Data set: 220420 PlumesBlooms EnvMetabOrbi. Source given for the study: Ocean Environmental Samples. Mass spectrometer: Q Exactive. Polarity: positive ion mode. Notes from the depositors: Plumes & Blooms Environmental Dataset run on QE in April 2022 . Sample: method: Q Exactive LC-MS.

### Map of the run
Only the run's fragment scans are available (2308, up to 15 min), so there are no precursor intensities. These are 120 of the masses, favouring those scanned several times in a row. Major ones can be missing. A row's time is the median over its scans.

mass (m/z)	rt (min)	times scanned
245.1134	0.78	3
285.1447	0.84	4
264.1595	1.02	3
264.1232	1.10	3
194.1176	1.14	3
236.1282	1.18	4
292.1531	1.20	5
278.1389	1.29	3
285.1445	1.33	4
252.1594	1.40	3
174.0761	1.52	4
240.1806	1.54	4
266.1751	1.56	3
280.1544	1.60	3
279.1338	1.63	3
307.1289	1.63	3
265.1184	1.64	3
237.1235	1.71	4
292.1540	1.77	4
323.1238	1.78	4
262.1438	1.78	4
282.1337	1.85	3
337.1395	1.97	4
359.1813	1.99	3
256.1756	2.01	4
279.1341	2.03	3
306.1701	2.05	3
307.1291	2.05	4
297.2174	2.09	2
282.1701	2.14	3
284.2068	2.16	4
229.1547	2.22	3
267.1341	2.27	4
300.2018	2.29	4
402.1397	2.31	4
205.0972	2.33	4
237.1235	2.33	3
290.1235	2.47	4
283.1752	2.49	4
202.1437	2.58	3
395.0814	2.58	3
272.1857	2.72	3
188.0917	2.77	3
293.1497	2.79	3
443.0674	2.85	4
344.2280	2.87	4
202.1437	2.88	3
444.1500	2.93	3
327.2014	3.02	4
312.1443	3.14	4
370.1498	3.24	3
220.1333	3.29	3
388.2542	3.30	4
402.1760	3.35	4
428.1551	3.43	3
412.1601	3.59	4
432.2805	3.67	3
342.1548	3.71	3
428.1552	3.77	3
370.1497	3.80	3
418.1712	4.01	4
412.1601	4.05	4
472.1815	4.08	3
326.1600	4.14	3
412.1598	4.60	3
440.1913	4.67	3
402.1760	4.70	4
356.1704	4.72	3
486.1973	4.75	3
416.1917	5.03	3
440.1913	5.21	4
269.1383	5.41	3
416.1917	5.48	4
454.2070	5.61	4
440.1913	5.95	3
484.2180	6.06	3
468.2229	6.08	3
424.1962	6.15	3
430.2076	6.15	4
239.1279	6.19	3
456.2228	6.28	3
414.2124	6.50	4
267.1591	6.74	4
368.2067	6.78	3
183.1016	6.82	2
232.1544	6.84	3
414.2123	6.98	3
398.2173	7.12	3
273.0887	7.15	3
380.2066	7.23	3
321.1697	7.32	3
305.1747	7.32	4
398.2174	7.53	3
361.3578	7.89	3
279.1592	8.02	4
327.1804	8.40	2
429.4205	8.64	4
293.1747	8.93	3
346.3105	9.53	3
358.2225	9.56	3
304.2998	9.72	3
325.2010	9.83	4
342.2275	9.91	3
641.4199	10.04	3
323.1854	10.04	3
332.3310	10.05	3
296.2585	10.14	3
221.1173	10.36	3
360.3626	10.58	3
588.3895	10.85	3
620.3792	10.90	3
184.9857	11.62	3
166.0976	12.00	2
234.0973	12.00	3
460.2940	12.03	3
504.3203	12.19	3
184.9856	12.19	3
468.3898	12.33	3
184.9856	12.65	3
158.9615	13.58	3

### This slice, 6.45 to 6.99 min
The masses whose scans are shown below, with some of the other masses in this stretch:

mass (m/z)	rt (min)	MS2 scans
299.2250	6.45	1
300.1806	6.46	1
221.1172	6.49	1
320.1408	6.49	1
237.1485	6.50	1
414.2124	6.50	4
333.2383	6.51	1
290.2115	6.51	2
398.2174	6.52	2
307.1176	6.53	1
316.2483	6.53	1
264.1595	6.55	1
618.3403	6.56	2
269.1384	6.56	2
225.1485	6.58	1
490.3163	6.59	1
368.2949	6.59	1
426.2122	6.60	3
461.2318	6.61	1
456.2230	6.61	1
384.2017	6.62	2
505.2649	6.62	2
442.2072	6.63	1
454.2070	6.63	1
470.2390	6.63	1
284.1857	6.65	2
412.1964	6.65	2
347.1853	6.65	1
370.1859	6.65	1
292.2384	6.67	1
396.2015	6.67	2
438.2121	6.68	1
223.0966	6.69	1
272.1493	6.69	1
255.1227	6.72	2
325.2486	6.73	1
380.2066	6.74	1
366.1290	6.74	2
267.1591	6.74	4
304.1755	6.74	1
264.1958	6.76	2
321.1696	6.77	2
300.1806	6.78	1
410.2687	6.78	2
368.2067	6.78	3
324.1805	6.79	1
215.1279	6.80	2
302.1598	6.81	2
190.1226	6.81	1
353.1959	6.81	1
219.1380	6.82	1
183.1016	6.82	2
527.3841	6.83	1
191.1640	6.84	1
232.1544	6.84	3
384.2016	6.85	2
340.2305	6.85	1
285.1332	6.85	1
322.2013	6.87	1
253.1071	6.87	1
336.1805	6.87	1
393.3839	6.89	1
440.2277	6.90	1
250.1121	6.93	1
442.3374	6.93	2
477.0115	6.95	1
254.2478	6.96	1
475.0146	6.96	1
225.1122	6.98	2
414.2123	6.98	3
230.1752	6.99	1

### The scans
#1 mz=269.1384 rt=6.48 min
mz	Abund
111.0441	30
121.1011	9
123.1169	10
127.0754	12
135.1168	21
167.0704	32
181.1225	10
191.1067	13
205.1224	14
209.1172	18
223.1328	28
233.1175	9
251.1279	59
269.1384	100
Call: The ion is C14H21O5+. (p = 1.00).
Peak formulas, by exact mass: 111.0441: C6H7O2+; 121.1011: C9H13+; 123.1169: C9H15+; 127.0754: C7H11O2+; 135.1168: C10H15+; 167.0704: C9H11O3+; 181.1225: C11H17O2+ loss of C3H4O3; 191.1067: C12H15O2+ loss of C2H6O3; 205.1224: C13H17O2+ loss of CH2O2 + H2O; 209.1172: C12H17O3+ loss of C2H4O2; 223.1328: C13H19O3+ loss of CH2O2; 233.1175: C14H17O3+ loss of 2 H2O; 251.1279: C14H19O4+ loss of H2O; 269.1384: C14H21O5+ precursor

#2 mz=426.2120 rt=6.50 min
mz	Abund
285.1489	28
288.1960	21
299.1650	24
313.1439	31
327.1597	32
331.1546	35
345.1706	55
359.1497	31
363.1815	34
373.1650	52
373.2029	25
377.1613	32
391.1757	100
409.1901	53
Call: The ion is C21H32NO8+. (p = 1.00).
Peak formulas, by exact mass: 285.1489: C18H21O3+; 288.1960: C18H26NO2+; 299.1650: C19H23O3+; 313.1439: C19H21O4+; 327.1597: C20H23O4+; 331.1546: C19H23O5+; 345.1706: C20H25O5+; 359.1497: C20H23O6+; 363.1815: C20H27O6+ loss of CH5NO2; 373.1650: C21H25O6+ loss of 2 H2O + NH3; 391.1757: C21H27O7+ loss of H2O + NH3

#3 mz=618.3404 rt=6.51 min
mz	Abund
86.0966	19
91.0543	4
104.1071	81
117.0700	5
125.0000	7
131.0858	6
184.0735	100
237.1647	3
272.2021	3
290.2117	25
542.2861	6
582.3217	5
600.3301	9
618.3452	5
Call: C30H53NO10P+; most likely C30H52NO10P as [M+H]+. No structure assigned. (p = 0.72).
Peak formulas, by exact mass: 86.0966: C5H12N+; 91.0543: C7H7+; 104.1071: C5H14NO+; 117.0700: C9H9+; 125.0000: C2H6O4P+; 131.0858: C10H11+; 184.0735: C5H15NO4P+; 290.2117: C18H28NO2+; 600.3301: C30H51NO9P+ loss of H2O; 618.3452: C30H53NO10P+ precursor

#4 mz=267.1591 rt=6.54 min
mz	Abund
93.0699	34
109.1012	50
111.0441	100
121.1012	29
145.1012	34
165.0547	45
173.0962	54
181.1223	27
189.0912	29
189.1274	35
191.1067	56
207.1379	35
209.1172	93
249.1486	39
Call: The ion is C15H23O4+. (p = 1.00).
Peak formulas, by exact mass: 93.0699: C7H9+; 109.1012: C8H13+; 111.0441: C6H7O2+; 121.1012: C9H13+; 145.1012: C11H13+; 165.0547: C9H9O3+; 173.0962: C12H13O+; 181.1223: C11H17O2+ loss of C4H6O2; 189.0912: C12H13O2+; 189.1274: C13H17O+ loss of C2H6O3; 191.1067: C12H15O2+ loss of C3H8O2; 207.1379: C13H19O2+ loss of C2H4O2; 209.1172: C12H17O3+ loss of C3H6O; 249.1486: C15H21O3+ loss of H2O

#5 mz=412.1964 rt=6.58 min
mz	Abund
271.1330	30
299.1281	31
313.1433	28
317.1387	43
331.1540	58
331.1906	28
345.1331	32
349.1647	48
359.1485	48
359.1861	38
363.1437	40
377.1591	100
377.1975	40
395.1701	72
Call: C20H30NO8+; most likely C20H26O8 as [M+NH4]+. No structure assigned. (p = 0.95).
Peak formulas, by exact mass: 271.1330: C17H19O3+; 299.1281: C18H19O4+; 313.1433: C19H21O4+; 317.1387: C18H21O5+; 331.1540: C19H23O5+; 345.1331: C19H21O6+; 349.1647: C19H25O6+ loss of CH5NO2; 359.1485: C20H23O6+ loss of 2 H2O + NH3; 363.1437: C19H23O7+; 377.1591: C20H25O7+ loss of H2O + NH3; 395.1701: C20H27O8+ loss of NH3

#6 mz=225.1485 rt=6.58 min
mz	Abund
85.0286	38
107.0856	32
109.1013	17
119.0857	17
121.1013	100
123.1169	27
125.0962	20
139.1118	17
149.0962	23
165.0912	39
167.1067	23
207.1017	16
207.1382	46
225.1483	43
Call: C13H21O3+; most likely C13H20O3 as [M+H]+. No structure assigned. (p = 0.90).
Peak formulas, by exact mass: 85.0286: C4H5O2+; 107.0856: C8H11+; 109.1013: C8H13+; 119.0857: C9H11+; 121.1013: C9H13+; 123.1169: C9H15+; 125.0962: C8H13O+; 139.1118: C9H15O+ loss of C4H6O2; 149.0962: C10H13O+ loss of C3H8O2; 165.0912: C10H13O2+ loss of C3H8O; 167.1067: C10H15O2+ loss of C3H6O; 207.1382: C13H19O2+ loss of H2O; 225.1483: C13H21O3+ precursor

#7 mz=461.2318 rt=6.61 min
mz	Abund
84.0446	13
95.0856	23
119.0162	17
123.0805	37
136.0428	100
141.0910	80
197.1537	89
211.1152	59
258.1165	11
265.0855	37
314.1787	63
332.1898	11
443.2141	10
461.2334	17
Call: Neutral losses: C5H7NO3 to 332.1898. Small ions: 141.0910 C8H13O2+, 123.0805 C8H11O+, 95.0856 C7H11+, 84.0446 C4H6NO+. Tentative formulas, best first: C21H37N2O7S+, score 0.23.

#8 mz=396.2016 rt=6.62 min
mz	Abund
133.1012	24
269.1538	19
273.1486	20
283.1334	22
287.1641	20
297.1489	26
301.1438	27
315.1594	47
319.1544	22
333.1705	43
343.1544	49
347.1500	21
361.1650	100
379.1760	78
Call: C20H30NO7+; most likely C20H26O7 as [M+NH4]+. No structure assigned. (p = 0.96).
Peak formulas, by exact mass: 133.1012: C10H13+; 269.1538: C18H21O2+; 273.1486: C17H21O3+; 283.1334: C18H19O3+; 287.1641: C18H23O3+; 297.1489: C19H21O3+; 301.1438: C18H21O4+; 315.1594: C19H23O4+; 319.1544: C18H23O5+ loss of C2H7NO2; 333.1705: C19H25O5+ loss of CH5NO2; 343.1544: C20H23O5+ loss of 2 H2O + NH3; 347.1500: C19H23O6+; 361.1650: C20H25O6+ loss of H2O + NH3; 379.1760: C20H27O7+ loss of NH3

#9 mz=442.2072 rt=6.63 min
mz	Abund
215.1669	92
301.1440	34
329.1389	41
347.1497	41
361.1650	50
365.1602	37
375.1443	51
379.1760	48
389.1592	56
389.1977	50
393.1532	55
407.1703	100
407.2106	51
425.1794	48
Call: The ion is C21H32NO9+. (p = 1.00).
Peak formulas, by exact mass: 215.1669: C15H21N+•; 301.1440: C18H21O4+; 329.1389: C19H21O5+; 347.1497: C19H23O6+; 361.1650: C20H25O6+; 365.1602: C19H25O7+ loss of C2H7NO2; 375.1443: C20H23O7+; 379.1760: C20H27O7+ loss of CH5NO2; 389.1592: C21H25O7+ loss of 2 H2O + NH3; 407.1703: C21H27O8+ loss of H2O + NH3

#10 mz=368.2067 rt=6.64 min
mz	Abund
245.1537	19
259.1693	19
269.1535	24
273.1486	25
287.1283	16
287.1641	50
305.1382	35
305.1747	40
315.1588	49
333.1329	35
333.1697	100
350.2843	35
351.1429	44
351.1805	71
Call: C19H30NO6+; most likely C19H26O6 as [M+NH4]+. No structure assigned. (p = 0.98).
Peak formulas, by exact mass: 245.1537: C16H21O2+; 259.1693: C17H23O2+; 269.1535: C18H21O2+; 273.1486: C17H21O3+; 287.1283: C17H19O4+; 287.1641: C18H23O3+; 305.1382: C17H21O5+; 305.1747: C18H25O4+ loss of CH5NO2; 315.1588: C19H23O4+ loss of 2 H2O + NH3; 333.1697: C19H25O5+ loss of H2O + NH3; 351.1805: C19H27O6+ loss of NH3

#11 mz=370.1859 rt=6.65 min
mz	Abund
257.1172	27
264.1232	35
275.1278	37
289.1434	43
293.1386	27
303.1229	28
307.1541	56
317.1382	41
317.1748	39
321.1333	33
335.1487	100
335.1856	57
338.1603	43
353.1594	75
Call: The ion is C18H28NO7+. (p = 1.00).
Peak formulas, by exact mass: 257.1172: C16H17O3+; 264.1232: C14H18NO4+; 275.1278: C16H19O4+; 289.1434: C17H21O4+; 293.1386: C16H21O5+ loss of C2H7NO2; 303.1229: C17H19O5+; 307.1541: C17H23O5+ loss of CH5NO2; 317.1382: C18H21O5+ loss of 2 H2O + NH3; 321.1333: C17H21O6+; 335.1487: C18H23O6+ loss of H2O + NH3; 338.1603: C17H24NO6+ loss of CH4O; 353.1594: C18H25O7+ loss of NH3

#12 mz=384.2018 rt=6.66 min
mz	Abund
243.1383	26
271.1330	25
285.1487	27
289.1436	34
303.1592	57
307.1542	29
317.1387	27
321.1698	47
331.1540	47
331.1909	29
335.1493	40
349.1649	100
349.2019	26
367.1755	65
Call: C19H30NO7+; most likely C19H26O7 as [M+NH4]+. No structure assigned. (p = 0.98).
Peak formulas, by exact mass: 243.1383: C16H19O2+; 271.1330: C17H19O3+; 285.1487: C18H21O3+; 289.1436: C17H21O4+; 303.1592: C18H23O4+; 307.1542: C17H23O5+ loss of C2H7NO2; 317.1387: C18H21O5+; 321.1698: C18H25O5+ loss of CH5NO2; 331.1540: C19H23O5+ loss of 2 H2O + NH3; 335.1493: C18H23O6+; 349.1649: C19H25O6+ loss of H2O + NH3; 367.1755: C19H27O7+ loss of NH3

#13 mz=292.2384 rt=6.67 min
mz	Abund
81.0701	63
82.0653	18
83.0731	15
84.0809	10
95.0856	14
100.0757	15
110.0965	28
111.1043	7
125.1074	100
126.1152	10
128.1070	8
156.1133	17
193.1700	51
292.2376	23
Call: Tentative formulas, best first: C17H30N3O+, score 0.66. The first would be C17H29N3O as [M+H]+. If C17H30N3O+: assigned ions: 193.1700 C12H21N2+, 156.1133 C7H14N3O+, 128.1070 C7H14NO+, 125.1074 C7H13N2+, 110.0965 C7H12N+, 100.0757 C5H10NO+, 95.0856 C7H11+, 84.0809 C5H10N+, 82.0653 C5H8N+, 81.0701 C6H9+.

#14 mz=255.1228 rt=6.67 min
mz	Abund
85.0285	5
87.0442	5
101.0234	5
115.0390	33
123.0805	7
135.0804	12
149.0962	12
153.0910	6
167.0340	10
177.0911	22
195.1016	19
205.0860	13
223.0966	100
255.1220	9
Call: The ion is C13H19O5+. (p = 1.00).
Peak formulas, by exact mass: 85.0285: C4H5O2+; 87.0442: C4H7O2+; 101.0234: C4H5O3+; 115.0390: C5H7O3+; 123.0805: C8H11O+; 135.0804: C9H11O+; 149.0962: C10H13O+; 153.0910: C9H13O2+; 167.0340: C8H7O4+ loss of C5H12O; 177.0911: C11H13O2+ loss of C2H6O3; 195.1016: C11H15O3+ loss of C2H4O2; 205.0860: C12H13O3+; 223.0966: C12H15O4+ loss of CH4O; 255.1220: C13H19O5+ precursor

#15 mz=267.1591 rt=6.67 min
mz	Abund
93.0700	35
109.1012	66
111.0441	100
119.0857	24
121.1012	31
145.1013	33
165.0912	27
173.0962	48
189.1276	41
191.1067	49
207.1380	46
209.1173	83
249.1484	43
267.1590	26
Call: The ion is C15H23O4+. (p = 1.00).
Peak formulas, by exact mass: 93.0700: C7H9+; 109.1012: C8H13+; 111.0441: C6H7O2+; 119.0857: C9H11+; 121.1012: C9H13+; 145.1013: C11H13+; 165.0912: C10H13O2+; 173.0962: C12H13O+; 189.1276: C13H17O+ loss of C2H6O3; 191.1067: C12H15O2+ loss of C3H8O2; 207.1380: C13H19O2+ loss of C2H4O2; 209.1173: C12H17O3+ loss of C3H6O; 249.1484: C15H21O3+ loss of H2O; 267.1590: C15H23O4+ precursor

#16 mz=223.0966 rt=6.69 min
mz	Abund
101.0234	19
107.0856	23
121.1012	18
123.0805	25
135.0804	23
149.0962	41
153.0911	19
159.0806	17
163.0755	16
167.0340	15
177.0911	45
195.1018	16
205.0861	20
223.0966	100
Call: The ion is C12H15O4+. (p = 1.00).
Peak formulas, by exact mass: 101.0234: C4H5O3+; 107.0856: C8H11+; 121.1012: C9H13+; 123.0805: C8H11O+; 135.0804: C9H11O+ loss of C3H4O3; 149.0962: C10H13O+ loss of C2H2O3; 153.0911: C9H13O2+ loss of C3H2O2; 159.0806: C11H11O+ loss of CH2O2 + H2O; 163.0755: C10H11O2+ loss of C2H4O2; 167.0340: C8H7O4+ loss of C4H8; 177.0911: C11H13O2+ loss of CH2O2; 195.1018: C11H15O3+ loss of CO; 205.0861: C12H13O3+ loss of H2O; 223.0966: C12H15O4+ precursor

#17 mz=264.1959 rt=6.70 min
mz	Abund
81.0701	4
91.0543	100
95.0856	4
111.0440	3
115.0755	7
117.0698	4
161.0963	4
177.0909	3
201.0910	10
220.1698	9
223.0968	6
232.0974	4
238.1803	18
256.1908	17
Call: The ion is C16H26NO2+. (p = 0.98).
Peak formulas, by exact mass: 81.0701: C6H9+; 91.0543: C7H7+; 115.0755: C6H11O2+; 161.0963: C11H13O+; 220.1698: C14H22NO+ loss of C2H4O; 238.1803: C14H24NO2+ loss of C2H2

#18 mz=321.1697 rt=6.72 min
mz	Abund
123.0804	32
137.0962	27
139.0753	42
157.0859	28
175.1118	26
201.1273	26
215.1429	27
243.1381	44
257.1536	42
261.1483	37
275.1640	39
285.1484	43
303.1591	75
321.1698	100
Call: The ion is C18H25O5+. (p = 1.00).
Peak formulas, by exact mass: 123.0804: C8H11O+; 137.0962: C9H13O+; 139.0753: C8H11O2+; 157.0859: C8H13O3+; 175.1118: C12H15O+; 201.1273: C14H17O+; 215.1429: C15H19O+; 243.1381: C16H19O2+ loss of C2H6O3; 257.1536: C17H21O2+ loss of CH2O2 + H2O; 261.1483: C16H21O3+ loss of C2H4O2; 275.1640: C17H23O3+ loss of CH2O2; 285.1484: C18H21O3+ loss of 2 H2O; 303.1591: C18H23O4+ loss of H2O; 321.1698: C18H25O5+ precursor

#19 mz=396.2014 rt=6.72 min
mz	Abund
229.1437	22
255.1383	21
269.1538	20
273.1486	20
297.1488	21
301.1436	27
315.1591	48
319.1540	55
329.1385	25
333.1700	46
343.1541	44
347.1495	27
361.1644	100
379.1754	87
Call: C20H30NO7+; most likely C20H26O7 as [M+NH4]+. No structure assigned. (p = 0.96).
Peak formulas, by exact mass: 229.1437: C12H21O4+; 255.1383: C17H19O2+; 269.1538: C18H21O2+; 273.1486: C17H21O3+; 297.1488: C19H21O3+; 301.1436: C18H21O4+; 315.1591: C19H23O4+; 319.1540: C18H23O5+ loss of C2H7NO2; 329.1385: C19H21O5+; 333.1700: C19H25O5+ loss of CH5NO2; 343.1541: C20H23O5+ loss of 2 H2O + NH3; 347.1495: C19H23O6+; 361.1644: C20H25O6+ loss of H2O + NH3; 379.1754: C20H27O7+ loss of NH3

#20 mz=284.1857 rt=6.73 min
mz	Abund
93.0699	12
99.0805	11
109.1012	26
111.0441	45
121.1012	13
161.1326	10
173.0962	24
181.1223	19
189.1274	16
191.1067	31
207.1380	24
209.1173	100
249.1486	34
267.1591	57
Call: C15H26NO4+; most likely C15H22O4 as [M+NH4]+. No structure assigned. (p = 1.00).
Peak formulas, by exact mass: 93.0699: C7H9+; 99.0805: C6H11O+; 109.1012: C8H13+; 111.0441: C6H7O2+; 121.1012: C9H13+; 161.1326: C12H17+; 173.0962: C12H13O+; 181.1223: C11H17O2+; 189.1274: C13H17O+; 191.1067: C12H15O2+; 207.1380: C13H19O2+ loss of C2H7NO2; 209.1173: C12H17O3+ loss of C3H9NO; 249.1486: C15H21O3+ loss of H2O + NH3; 267.1591: C15H23O4+ loss of NH3

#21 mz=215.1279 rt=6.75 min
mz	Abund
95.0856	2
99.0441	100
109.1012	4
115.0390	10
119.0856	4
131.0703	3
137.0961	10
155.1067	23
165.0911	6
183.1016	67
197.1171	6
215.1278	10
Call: The ion is C11H19O4+. (p = 1.00).
Peak formulas, by exact mass: 99.0441: C5H7O2+; 115.0390: C5H7O3+; 119.0856: C9H11+; 137.0961: C9H13O+ loss of C2H6O3; 155.1067: C9H15O2+ loss of C2H4O2; 165.0911: C10H13O2+; 183.1016: C10H15O3+ loss of CH4O; 197.1171: C11H17O3+ loss of H2O; 215.1278: C11H19O4+ precursor

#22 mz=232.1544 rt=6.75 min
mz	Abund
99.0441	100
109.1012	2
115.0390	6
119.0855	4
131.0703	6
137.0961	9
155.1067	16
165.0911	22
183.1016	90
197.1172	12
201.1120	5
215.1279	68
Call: The ion is C11H22NO4+. (p = 1.00).
Peak formulas, by exact mass: 99.0441: C5H7O2+; 115.0390: C5H7O3+; 131.0703: C6H11O3+; 137.0961: C9H13O+; 155.1067: C9H15O2+ loss of C2H7NO2; 165.0911: C10H13O2+; 183.1016: C10H15O3+; 197.1172: C11H17O3+ loss of H2O + NH3; 201.1120: C10H17O4+ loss of CH5N; 215.1279: C11H19O4+ loss of NH3

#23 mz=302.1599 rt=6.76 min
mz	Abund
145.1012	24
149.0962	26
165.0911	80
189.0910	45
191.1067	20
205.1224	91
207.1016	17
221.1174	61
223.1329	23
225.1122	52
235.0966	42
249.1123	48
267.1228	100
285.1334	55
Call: C14H24NO6+; most likely C14H20O6 as [M+NH4]+. No structure assigned. (p = 0.99).
Peak formulas, by exact mass: 145.1012: C11H13+; 149.0962: C10H13O+; 165.0911: C10H13O2+; 189.0910: C12H13O2+; 191.1067: C12H15O2+; 205.1224: C13H17O2+; 207.1016: C12H15O3+; 221.1174: C13H17O3+; 223.1329: C13H19O3+ loss of CH5NO3; 225.1122: C12H17O4+ loss of C2H7NO2; 235.0966: C13H15O4+; 249.1123: C14H17O4+ loss of 2 H2O + NH3; 267.1228: C14H19O5+ loss of H2O + NH3; 285.1334: C14H21O6+ loss of NH3

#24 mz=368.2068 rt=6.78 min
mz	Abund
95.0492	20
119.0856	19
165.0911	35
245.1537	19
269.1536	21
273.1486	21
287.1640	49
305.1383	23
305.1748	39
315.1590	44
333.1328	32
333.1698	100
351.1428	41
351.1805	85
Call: C19H30NO6+; most likely C19H26O6 as [M+NH4]+. No structure assigned. (p = 0.97).
Peak formulas, by exact mass: 95.0492: C6H7O+; 119.0856: C9H11+; 165.0911: C10H13O2+; 245.1537: C16H21O2+; 269.1536: C18H21O2+; 273.1486: C17H21O3+; 287.1640: C18H23O3+; 305.1383: C17H21O5+; 305.1748: C18H25O4+ loss of CH5NO2; 315.1590: C19H23O4+ loss of 2 H2O + NH3; 333.1698: C19H25O5+ loss of H2O + NH3; 351.1805: C19H27O6+ loss of NH3

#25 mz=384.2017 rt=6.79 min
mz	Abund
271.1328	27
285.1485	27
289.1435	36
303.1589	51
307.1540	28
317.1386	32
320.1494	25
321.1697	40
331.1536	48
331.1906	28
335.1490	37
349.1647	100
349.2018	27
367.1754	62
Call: The ion is C19H30NO7+. (p = 1.00).
Peak formulas, by exact mass: 271.1328: C17H19O3+; 285.1485: C18H21O3+; 289.1435: C17H21O4+; 303.1589: C18H23O4+; 307.1540: C17H23O5+ loss of C2H7NO2; 317.1386: C18H21O5+; 320.1494: C17H22NO5+; 321.1697: C18H25O5+ loss of CH5NO2; 331.1536: C19H23O5+ loss of 2 H2O + NH3; 335.1490: C18H23O6+; 349.1647: C19H25O6+ loss of H2O + NH3; 367.1754: C19H27O7+ loss of NH3

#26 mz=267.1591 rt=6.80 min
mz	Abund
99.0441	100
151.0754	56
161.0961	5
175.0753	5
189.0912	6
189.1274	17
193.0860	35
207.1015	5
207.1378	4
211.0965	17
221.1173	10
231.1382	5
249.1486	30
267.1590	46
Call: The ion is C15H23O4+. (p = 1.00).
Peak formulas, by exact mass: 99.0441: C5H7O2+; 151.0754: C9H11O2+; 161.0961: C11H13O+; 189.0912: C12H13O2+; 189.1274: C13H17O+ loss of C2H6O3; 193.0860: C11H13O3+ loss of C4H10O; 207.1015: C12H15O3+ loss of C3H8O; 207.1378: C13H19O2+ loss of C2H4O2; 211.0965: C11H15O4+ loss of C4H8; 221.1173: C13H17O3+ loss of C2H6O; 231.1382: C15H19O2+ loss of 2 H2O; 249.1486: C15H21O3+ loss of H2O; 267.1590: C15H23O4+ precursor

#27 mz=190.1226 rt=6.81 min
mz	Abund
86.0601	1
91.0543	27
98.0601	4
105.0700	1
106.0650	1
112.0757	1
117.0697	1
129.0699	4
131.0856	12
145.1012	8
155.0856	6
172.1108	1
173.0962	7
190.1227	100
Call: The ion is C12H16NO+. (p = 1.00).
Peak formulas, by exact mass: 91.0543: C7H7+ loss of C5H9NO; 98.0601: C5H8NO+ loss of C7H8; 129.0699: C10H9+ loss of C2H7NO; 131.0856: C10H11+ loss of C2H5NO; 145.1012: C11H13+ loss of CH3NO; 155.0856: C12H11+ loss of H2O + NH3; 173.0962: C12H13O+ loss of NH3; 190.1227: C12H16NO+ precursor

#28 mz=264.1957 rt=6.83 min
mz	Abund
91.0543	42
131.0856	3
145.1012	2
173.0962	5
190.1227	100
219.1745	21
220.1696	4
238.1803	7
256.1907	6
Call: The ion is C16H26NO2+. (p = 1.00).
Peak formulas, by exact mass: 91.0543: C7H7+; 190.1227: C12H16NO+ loss of C4H10O; 219.1745: C15H23O+ loss of CH3NO; 238.1803: C14H24NO2+ loss of C2H2

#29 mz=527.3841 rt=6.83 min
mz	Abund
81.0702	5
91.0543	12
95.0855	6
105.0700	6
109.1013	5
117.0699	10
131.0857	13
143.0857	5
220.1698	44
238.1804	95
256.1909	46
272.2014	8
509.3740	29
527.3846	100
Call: The ion is C32H51N2O4+. (p = 0.97).
Peak formulas, by exact mass: 81.0702: C6H9+; 91.0543: C7H7+; 95.0855: C7H11+; 105.0700: C8H9+; 109.1013: C8H13+; 117.0699: C9H9+; 131.0857: C10H11+; 143.0857: C11H11+; 220.1698: C14H22NO+; 238.1804: C14H24NO2+; 256.1909: C14H26NO3+; 272.2014: C18H26NO+; 509.3740: C32H49N2O3+ loss of H2O; 527.3846: C32H51N2O4+ precursor

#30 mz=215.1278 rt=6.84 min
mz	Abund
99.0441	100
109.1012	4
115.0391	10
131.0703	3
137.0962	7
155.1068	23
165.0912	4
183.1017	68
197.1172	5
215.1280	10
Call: The ion is C11H19O4+. (p = 1.00).
Peak formulas, by exact mass: 99.0441: C5H7O2+; 115.0391: C5H7O3+; 137.0962: C9H13O+ loss of C2H6O3; 155.1068: C9H15O2+ loss of C2H4O2; 183.1017: C10H15O3+ loss of CH4O; 197.1172: C11H17O3+ loss of H2O; 215.1280: C11H19O4+ precursor

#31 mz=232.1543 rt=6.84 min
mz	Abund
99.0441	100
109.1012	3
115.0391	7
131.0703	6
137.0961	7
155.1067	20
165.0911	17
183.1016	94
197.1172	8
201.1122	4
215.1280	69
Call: The ion is C11H22NO4+. (p = 1.00).
Peak formulas, by exact mass: 99.0441: C5H7O2+; 115.0391: C5H7O3+; 131.0703: C6H11O3+; 137.0961: C9H13O+; 155.1067: C9H15O2+ loss of C2H7NO2; 165.0911: C10H13O2+; 183.1016: C10H15O3+; 197.1172: C11H17O3+ loss of H2O + NH3; 201.1122: C10H17O4+ loss of CH5N; 215.1280: C11H19O4+ loss of NH3

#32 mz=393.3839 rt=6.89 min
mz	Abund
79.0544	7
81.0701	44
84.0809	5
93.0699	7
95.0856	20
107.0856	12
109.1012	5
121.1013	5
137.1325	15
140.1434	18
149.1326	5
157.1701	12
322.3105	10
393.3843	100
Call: C25H49N2O+; most likely C25H48N2O as [M+H]+. No structure assigned. (p = 0.84).
Peak formulas, by exact mass: 79.0544: C6H7+; 81.0701: C6H9+; 84.0809: C5H10N+; 93.0699: C7H9+; 95.0856: C7H11+; 107.0856: C8H11+; 109.1012: C8H13+; 121.1013: C9H13+; 137.1325: C10H17+; 140.1434: C9H18N+; 149.1326: C11H17+; 157.1701: C9H21N2+; 322.3105: C21H40NO+ loss of C4H9N; 393.3843: C25H49N2O+ precursor

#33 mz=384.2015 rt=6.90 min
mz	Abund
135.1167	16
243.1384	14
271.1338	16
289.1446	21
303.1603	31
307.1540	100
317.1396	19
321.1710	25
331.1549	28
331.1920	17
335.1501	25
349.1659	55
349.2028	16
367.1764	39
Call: C19H30NO7+; most likely C19H26O7 as [M+NH4]+. No structure assigned. (p = 0.96).
Peak formulas, by exact mass: 135.1167: C10H15+; 243.1384: C16H19O2+; 271.1338: C17H19O3+; 289.1446: C17H21O4+; 307.1540: C17H23O5+ loss of C2H7NO2; 317.1396: C18H21O5+; 331.1549: C19H23O5+ loss of 2 H2O + NH3; 335.1501: C18H23O6+; 367.1764: C19H27O7+ loss of NH3

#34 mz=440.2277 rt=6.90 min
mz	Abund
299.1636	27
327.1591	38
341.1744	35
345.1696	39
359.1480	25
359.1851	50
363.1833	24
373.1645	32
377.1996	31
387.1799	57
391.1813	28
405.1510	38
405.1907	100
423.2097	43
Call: C22H34NO8+; most likely C22H30O8 as [M+NH4]+. No structure assigned. (p = 0.96).
Peak formulas, by exact mass: 299.1636: C19H23O3+; 327.1591: C20H23O4+; 341.1744: C21H25O4+; 345.1696: C20H25O5+; 359.1851: C21H27O5+; 373.1645: C21H25O6+; 387.1799: C22H27O6+ loss of 2 H2O + NH3; 405.1907: C22H29O7+ loss of H2O + NH3

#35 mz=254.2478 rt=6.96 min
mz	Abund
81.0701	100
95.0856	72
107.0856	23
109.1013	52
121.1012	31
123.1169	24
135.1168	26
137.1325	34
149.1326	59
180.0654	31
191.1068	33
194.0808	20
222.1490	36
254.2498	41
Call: The ion is C16H32NO+. (p = 0.99).
Peak formulas, by exact mass: 81.0701: C6H9+; 95.0856: C7H11+; 107.0856: C8H11+; 109.1013: C8H13+; 121.1012: C9H13+; 123.1169: C9H15+; 135.1168: C10H15+; 137.1325: C10H17+; 254.2498: C16H32NO+ precursor
Ranked candidates for C16H28O [M+NH4]+: 3-methoxy-3,7,11-trimethyldodeca-1,6,10-triene, C=CC(C)(CCC=C(C)CCC=C(C)C)OC, p=0.19; 1-methoxy-3,7,11-trimethyldodeca-2,6,10-triene, COCC=C(C)CCC=C(C)CCC=C(C)C, p=0.05; not listed, p=0.76

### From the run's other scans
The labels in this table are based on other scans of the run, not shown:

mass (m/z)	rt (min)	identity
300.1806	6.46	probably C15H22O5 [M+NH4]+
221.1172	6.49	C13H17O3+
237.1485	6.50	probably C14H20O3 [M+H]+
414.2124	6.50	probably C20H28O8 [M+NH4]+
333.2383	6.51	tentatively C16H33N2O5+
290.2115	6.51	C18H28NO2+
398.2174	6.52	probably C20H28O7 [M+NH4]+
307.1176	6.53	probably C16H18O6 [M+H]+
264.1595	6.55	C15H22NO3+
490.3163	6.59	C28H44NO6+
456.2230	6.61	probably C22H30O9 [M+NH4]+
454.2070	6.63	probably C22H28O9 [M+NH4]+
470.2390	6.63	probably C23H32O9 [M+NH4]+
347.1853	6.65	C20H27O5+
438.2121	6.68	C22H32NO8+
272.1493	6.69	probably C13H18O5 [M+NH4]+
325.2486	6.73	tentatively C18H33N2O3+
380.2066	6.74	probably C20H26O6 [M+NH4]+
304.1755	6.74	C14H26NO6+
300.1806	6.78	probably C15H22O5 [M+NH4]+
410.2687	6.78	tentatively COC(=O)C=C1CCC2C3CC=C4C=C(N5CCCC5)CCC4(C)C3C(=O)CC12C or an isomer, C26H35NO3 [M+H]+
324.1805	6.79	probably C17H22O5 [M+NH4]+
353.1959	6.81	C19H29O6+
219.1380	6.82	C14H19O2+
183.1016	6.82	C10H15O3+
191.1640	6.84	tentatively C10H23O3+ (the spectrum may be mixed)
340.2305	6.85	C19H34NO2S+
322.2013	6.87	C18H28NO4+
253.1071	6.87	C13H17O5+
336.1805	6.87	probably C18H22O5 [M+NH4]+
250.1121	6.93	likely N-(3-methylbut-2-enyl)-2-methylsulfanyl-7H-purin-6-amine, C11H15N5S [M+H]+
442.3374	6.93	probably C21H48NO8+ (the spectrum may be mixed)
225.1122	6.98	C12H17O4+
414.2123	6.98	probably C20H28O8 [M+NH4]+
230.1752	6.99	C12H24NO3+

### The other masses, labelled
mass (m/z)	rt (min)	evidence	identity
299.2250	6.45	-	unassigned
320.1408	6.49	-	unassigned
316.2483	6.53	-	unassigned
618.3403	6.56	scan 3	probably C30H52NO10P [M+H]+
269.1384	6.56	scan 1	C14H21O5+
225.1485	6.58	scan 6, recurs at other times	probably C13H20O3 [M+H]+ (perhaps background, or a peak's tail)
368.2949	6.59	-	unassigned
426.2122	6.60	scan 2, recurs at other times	C21H32NO8+ (perhaps background, or a peak's tail)
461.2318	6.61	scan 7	unassigned
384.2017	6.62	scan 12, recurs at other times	probably C19H26O7 [M+NH4]+ (perhaps background, or a peak's tail)
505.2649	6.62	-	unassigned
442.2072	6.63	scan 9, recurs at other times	C21H32NO9+ (perhaps background, or a peak's tail)
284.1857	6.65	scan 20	probably C15H22O4 [M+NH4]+
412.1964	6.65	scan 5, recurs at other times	probably C20H26O8 [M+NH4]+ (perhaps background, or a peak's tail)
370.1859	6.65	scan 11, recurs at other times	C18H28NO7+ (perhaps background, or a peak's tail)
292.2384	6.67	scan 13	unassigned
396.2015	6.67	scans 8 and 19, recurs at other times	probably C20H26O7 [M+NH4]+ (perhaps background, or a peak's tail)
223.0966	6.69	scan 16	C12H15O4+
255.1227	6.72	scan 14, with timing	probably [M+H]+ of the molecule that gives 272.1493 (C13H18O5)
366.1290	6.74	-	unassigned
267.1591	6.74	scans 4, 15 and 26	C15H23O4+
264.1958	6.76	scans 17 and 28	C16H26NO2+
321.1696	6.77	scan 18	C18H25O5+
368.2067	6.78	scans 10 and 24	probably C19H26O6 [M+NH4]+
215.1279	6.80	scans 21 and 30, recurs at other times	C11H19O4+ (perhaps background, or a peak's tail)
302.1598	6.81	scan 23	probably C14H20O6 [M+NH4]+
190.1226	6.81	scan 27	C12H16NO+
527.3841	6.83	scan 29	C32H51N2O4+
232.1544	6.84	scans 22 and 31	C11H22NO4+
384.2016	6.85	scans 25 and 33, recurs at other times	probably C19H26O7 [M+NH4]+ (perhaps background, or a peak's tail)
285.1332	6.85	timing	probably [M+H]+ of the molecule that gives 302.1598 (C14H20O6)
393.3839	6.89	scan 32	probably C25H48N2O [M+H]+
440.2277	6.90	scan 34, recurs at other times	probably C22H30O8 [M+NH4]+ (perhaps background, or a peak's tail)
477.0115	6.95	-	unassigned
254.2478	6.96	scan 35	C16H32NO+
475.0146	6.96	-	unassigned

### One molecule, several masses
- At 6.69 min, 2 masses probably come from one molecule, C13H18O5: 272.1493 [M+NH4]+ and 255.1227 [M+H]+.
- At 6.81 min, 2 masses probably come from one molecule, C14H20O6: 302.1598 [M+NH4]+ and 285.1332 [M+H]+.